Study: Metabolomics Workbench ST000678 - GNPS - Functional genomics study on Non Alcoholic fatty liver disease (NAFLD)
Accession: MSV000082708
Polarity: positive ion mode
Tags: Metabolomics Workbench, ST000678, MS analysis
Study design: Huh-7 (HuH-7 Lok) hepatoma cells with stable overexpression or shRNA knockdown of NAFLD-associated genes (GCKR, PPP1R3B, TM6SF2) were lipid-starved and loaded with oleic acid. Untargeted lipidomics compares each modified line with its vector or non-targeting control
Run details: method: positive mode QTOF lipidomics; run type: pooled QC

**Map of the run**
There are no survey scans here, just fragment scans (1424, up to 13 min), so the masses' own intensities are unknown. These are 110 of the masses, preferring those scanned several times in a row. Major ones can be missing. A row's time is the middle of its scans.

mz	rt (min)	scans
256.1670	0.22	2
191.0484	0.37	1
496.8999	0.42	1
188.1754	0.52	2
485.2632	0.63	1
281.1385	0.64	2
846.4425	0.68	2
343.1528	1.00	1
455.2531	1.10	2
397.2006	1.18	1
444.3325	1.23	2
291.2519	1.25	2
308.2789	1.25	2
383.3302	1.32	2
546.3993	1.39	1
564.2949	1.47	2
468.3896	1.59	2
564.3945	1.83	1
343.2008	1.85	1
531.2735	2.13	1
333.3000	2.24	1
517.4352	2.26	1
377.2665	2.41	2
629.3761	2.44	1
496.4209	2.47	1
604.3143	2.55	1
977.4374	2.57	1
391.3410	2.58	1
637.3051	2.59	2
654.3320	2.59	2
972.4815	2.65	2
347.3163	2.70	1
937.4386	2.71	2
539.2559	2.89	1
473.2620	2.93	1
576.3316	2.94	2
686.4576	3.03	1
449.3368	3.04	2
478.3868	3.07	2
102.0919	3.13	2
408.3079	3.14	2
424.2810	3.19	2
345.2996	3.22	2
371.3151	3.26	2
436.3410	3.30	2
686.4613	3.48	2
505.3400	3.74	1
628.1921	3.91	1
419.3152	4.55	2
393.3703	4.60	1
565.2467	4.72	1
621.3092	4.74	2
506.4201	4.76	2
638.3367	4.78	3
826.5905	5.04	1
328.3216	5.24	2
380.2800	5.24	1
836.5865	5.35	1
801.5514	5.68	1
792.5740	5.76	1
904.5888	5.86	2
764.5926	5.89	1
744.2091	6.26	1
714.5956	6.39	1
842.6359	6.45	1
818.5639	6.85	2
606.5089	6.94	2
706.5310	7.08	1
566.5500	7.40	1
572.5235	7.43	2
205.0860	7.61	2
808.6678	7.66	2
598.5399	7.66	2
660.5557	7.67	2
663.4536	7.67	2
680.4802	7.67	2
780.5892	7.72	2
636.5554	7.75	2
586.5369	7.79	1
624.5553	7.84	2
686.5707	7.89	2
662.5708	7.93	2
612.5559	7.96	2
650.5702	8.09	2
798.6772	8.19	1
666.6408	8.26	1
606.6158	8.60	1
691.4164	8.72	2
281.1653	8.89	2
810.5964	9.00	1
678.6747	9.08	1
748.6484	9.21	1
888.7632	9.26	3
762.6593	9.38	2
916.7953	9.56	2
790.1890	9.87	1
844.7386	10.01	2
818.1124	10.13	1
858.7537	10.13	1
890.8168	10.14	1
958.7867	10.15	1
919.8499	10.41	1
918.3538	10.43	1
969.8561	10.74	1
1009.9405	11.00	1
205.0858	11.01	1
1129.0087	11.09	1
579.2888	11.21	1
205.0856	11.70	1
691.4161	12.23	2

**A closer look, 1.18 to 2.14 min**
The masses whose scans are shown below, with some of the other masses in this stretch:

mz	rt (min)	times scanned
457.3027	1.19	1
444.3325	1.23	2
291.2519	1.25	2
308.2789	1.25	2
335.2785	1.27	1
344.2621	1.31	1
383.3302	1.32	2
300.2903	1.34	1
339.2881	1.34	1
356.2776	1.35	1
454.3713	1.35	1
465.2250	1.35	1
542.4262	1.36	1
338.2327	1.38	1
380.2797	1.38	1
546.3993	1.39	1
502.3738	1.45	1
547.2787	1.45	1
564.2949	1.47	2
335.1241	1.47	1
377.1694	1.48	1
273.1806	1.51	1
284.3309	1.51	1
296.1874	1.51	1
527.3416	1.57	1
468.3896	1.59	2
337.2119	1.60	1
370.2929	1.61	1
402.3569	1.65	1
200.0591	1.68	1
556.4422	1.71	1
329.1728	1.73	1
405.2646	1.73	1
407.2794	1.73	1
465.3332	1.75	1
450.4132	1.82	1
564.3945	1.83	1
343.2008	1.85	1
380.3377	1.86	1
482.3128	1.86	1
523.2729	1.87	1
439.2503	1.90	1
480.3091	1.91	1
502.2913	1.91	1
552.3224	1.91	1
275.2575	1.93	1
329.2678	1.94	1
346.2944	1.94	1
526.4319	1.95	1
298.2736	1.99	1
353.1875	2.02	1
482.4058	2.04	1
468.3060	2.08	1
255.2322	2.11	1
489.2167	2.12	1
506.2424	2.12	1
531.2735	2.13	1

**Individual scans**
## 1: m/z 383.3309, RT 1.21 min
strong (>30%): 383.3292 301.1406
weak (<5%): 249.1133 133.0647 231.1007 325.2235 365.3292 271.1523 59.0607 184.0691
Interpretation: Tentative composition C27H43O+. This spectrum alone may not be enough to confirm it.

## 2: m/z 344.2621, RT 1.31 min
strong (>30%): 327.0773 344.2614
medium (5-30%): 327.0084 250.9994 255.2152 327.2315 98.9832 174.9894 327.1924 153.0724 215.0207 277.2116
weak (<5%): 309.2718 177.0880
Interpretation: Tentative composition C19H38NO2S+. Much of the strong signal is not assigned to this ion.

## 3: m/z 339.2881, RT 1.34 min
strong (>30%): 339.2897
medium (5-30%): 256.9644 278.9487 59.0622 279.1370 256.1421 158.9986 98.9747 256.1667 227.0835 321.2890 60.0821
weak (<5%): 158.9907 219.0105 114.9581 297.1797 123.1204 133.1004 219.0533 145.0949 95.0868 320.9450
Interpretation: Small ions: 133.1004 C10H13+. Formula: undetermined. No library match.

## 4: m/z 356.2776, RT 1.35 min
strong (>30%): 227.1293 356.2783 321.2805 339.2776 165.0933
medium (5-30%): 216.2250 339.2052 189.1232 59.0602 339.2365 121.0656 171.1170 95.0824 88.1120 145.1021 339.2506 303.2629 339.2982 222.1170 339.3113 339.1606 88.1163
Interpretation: Tentative composition C20H38NO4+. This scan alone may not settle the call.

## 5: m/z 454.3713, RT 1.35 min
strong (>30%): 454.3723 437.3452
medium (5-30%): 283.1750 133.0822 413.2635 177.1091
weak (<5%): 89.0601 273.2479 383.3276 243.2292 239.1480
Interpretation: Tentative composition C23H52NO7+. This scan alone may not settle the call. (p = 0.63).
Candidates for C23H48O7 [M+NH4]+, with the chance of each:
- CCCCCCCCCCCOCCOCCOCCOCCOCCOCCO: 0.24
- not listed: 0.76
Peak assignments:
- m/z 89.0601 C4H9O2+
- m/z 239.1480 C10H23O6+
- m/z 283.1750 C12H27O7+
- m/z 437.3452 C23H49O7+ loss of NH3
- m/z 454.3723 C23H52NO7+ precursor

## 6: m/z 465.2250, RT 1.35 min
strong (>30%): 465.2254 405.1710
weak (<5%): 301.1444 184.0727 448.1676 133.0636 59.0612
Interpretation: Tentative composition C26H34NaO6+. This ion alone may not settle the call.

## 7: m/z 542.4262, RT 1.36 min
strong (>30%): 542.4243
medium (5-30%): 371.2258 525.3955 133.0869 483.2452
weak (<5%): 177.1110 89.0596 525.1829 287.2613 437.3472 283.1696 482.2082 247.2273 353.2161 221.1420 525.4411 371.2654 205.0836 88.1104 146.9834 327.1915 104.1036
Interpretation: The ion is C27H60NO9+. This scan alone may not settle the call.

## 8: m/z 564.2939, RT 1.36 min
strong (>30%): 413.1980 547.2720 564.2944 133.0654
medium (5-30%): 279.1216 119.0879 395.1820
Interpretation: Tentative composition C33H42NO7+. (p = 0.57).
Peak assignments:
- m/z 133.0654 C9H9O+
- m/z 279.1216 C15H19O5+
- m/z 413.1980 C27H27NO3+•
- m/z 564.2944 C33H42NO7+ precursor

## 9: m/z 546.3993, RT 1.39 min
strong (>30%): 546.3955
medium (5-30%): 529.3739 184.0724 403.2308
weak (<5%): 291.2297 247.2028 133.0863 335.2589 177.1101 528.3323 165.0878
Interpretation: Losses from the precursor: NH3 to 529.3739. Small ions: 133.0863 C6H13O3+. Formula: undetermined. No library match.

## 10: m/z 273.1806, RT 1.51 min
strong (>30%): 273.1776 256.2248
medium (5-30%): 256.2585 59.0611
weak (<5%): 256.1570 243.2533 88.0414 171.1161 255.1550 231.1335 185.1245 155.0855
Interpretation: Small ions: 59.0611 C2H7N2+. Formula: undetermined. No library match.

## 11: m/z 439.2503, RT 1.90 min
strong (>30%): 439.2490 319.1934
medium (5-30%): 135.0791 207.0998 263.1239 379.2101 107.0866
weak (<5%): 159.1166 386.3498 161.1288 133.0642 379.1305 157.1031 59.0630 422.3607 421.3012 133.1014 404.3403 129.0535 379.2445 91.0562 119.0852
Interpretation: Small ions: 159.1166 C12H15+, 133.1014 C10H13+, 119.0852 C9H11+. Formula: undetermined. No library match.

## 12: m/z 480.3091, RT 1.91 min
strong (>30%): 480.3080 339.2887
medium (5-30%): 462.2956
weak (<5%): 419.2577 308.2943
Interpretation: lysophosphatidylethanolamine; LPE 18:1; C23H46NO7P; [M+H]+. The chain is known only by its carbons and double bonds.
Peak assignments:
- m/z 308.2943 C20H38NO+
- m/z 339.2887 C21H39O3+
- m/z 462.2956 C23H45NO6P+ loss of H2O
- m/z 480.3080 C23H47NO7P+ precursor

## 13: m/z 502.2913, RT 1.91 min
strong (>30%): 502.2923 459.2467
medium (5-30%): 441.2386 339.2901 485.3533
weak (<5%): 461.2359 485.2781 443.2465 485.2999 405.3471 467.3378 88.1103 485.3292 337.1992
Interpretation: Appears at about the same time as scan 12, and the two masses fit one molecule, C23H46NO7P, as [M+H]+ there and [M+Na]+ here. A weak lead: LPE 18:1, C23H46NO7P, [M+Na]+. This scan alone may not settle the call. (p = 0.67).
Peak assignments:
- m/z 339.2901 C21H39O3+
- m/z 441.2386 C21H39NaO6P+ loss of C2H7NO
- m/z 459.2467 C21H41NaO7P+ loss of C2H5N
- m/z 502.2923 C23H46NNaO7P+ precursor

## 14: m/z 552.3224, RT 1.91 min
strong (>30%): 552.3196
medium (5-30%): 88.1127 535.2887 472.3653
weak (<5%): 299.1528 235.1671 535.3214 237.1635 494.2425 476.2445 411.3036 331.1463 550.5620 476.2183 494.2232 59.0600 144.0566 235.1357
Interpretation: Losses from the precursor: SO3 to 472.3653, C2H8NO4P to 411.3036. Small ions: 88.1127 C5H14N+, 59.0600 C2H7N2+. Formula: undetermined. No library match.

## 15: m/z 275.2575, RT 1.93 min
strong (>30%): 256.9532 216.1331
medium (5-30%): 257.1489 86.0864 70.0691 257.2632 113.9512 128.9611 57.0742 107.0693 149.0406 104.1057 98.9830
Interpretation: Tentative composition C16H35O3+. This scan alone may not settle the call.

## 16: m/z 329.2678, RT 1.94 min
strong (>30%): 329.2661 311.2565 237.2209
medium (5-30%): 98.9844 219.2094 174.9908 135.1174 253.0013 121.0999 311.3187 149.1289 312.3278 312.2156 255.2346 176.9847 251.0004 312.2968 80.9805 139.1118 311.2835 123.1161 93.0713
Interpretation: Losses from the precursor: H2O to 311.2565. Small ions: 139.1118 C9H15O+, 123.1161 C9H15+. Formula: undetermined. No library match.

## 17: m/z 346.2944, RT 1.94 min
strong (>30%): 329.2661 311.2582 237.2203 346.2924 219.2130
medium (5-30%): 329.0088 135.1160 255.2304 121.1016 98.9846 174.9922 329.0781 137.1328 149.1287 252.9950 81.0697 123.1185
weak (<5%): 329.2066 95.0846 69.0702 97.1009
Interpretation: The ion is C19H40NO4+. (p = 1.00).
Peak assignments:
- m/z 69.0702 C5H9+
- m/z 81.0697 C6H9+
- m/z 95.0846 C7H11+
- m/z 97.1009 C7H13+
- m/z 121.1016 C9H13+
- m/z 135.1160 C10H15+
- m/z 137.1328 C10H17+
- m/z 237.2203 C16H29O+
- m/z 255.2304 C16H31O2+ loss of C3H9NO2
- m/z 311.2582 C19H35O3+ loss of H2O + NH3
- m/z 346.2924 C19H40NO4+ precursor

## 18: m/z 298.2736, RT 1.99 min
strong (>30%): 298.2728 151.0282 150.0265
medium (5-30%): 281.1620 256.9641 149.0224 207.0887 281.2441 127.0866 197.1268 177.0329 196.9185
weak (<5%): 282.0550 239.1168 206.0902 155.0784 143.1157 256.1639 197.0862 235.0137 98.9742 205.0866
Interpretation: Tentative composition C18H36NO2+.

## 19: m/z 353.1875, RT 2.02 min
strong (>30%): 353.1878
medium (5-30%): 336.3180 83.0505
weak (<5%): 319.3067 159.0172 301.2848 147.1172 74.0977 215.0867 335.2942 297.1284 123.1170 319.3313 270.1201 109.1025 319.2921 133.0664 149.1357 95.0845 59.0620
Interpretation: Small ions: 147.1172 C11H15+, 123.1170 C9H15+. Formula: undetermined. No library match.

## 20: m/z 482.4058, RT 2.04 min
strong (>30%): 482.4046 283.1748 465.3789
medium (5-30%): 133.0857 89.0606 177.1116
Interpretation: Likely formula C25H52O7 ([M+NH4]+, ion C25H56NO7+). (p = 0.94). Class: Organooxygen compounds.
Candidates for C25H52O7 [M+NH4]+, with the chance of each:
- CCCCCCCCCCCCCOCCOCCOCCOCCOCCOCCO: 0.22
- CCCCCCCCCCCC(C)OCCOCCOCCOCCOCCOCCO (in silico): 0.10
- not listed: 0.68
Peak assignments:
- m/z 283.1748 C12H27O7+
- m/z 465.3789 C25H53O7+ loss of NH3
- m/z 482.4046 C25H56NO7+ precursor

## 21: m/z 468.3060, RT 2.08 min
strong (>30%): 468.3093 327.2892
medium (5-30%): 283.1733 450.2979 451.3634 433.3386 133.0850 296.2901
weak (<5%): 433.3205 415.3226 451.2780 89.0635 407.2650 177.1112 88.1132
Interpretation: Lipid: LPE 17:0 (C22H46NO7P, [M+H]+). The spectrum gives chain length, not branching or attachment site.
Peak assignments:
- m/z 133.0850 C6H13O3+
- m/z 177.1112 C8H17O4+
- m/z 327.2892 C20H39O3+
- m/z 450.2979 C22H45NO6P+ loss of H2O
- m/z 468.3093 C22H47NO7P+ precursor

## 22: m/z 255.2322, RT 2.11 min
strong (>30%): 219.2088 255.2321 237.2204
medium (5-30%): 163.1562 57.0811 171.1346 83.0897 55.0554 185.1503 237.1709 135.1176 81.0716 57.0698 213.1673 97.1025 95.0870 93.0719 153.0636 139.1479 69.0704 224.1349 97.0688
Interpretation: Likely formula C16H30O2 ([M+H]+, ion C16H31O2+).

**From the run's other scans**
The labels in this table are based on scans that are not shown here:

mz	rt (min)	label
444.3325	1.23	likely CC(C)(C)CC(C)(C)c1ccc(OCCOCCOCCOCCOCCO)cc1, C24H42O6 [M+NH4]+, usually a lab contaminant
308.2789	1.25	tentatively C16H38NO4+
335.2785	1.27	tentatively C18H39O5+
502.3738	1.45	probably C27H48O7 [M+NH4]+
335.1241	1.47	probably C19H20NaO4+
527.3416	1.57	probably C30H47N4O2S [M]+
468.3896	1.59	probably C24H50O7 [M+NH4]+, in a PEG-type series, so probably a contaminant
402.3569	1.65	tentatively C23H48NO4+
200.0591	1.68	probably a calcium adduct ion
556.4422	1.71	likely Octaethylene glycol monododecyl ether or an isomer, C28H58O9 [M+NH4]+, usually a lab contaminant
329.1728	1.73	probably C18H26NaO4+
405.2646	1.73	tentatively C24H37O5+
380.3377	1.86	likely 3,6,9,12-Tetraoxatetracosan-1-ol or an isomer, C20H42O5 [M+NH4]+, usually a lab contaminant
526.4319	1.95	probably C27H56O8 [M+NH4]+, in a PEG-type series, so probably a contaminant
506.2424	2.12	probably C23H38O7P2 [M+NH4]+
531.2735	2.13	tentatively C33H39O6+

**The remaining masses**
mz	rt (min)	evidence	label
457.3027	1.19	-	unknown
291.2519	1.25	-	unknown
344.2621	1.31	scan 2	tentatively C19H38NO2S+ (the spectrum may be mixed)
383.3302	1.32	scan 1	tentatively C27H43O+
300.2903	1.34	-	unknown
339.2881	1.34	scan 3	unknown
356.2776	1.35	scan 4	tentatively C20H38NO4+
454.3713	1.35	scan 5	tentatively C23H52NO7+
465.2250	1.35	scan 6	tentatively C26H34NaO6+
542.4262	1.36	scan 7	probably C27H60NO9+
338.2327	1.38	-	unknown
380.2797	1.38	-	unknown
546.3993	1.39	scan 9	unknown
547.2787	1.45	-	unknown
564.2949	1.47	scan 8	tentatively C33H42NO7+
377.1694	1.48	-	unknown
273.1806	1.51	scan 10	unknown
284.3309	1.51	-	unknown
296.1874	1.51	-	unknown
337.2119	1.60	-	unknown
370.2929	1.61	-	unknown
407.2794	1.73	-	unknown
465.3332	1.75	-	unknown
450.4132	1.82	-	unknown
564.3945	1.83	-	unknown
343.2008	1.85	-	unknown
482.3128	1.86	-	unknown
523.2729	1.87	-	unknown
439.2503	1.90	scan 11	unknown
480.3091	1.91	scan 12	LPE 18:1, C23H46NO7P [M+H]+
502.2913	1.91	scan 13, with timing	probably [M+Na]+ of the molecule that gives 480.3091 (LPE 18:1)
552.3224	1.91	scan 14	unknown
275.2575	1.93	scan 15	tentatively C16H35O3+
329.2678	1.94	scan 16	unknown
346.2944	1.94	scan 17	C19H40NO4+
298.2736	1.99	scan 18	tentatively C18H36NO2+
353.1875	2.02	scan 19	unknown
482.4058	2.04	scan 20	probably C25H52O7 [M+NH4]+, in a PEG-type series, so probably a contaminant
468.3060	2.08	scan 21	LPE 17:0, C22H46NO7P [M+H]+
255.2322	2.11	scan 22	probably C16H30O2 [M+H]+
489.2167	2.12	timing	probably [M+H]+ of the molecule that gives 506.2424 (C23H38O7P2)

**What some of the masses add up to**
- At 1.91 min, 2 masses probably come from one molecule, LPE 18:1 (C23H46NO7P): 480.3091 [M+H]+ and 502.2913 [M+Na]+.
- At 2.12 min, 2 masses probably come from one molecule, C23H38O7P2: 506.2424 [M+NH4]+ and 489.2167 [M+H]+.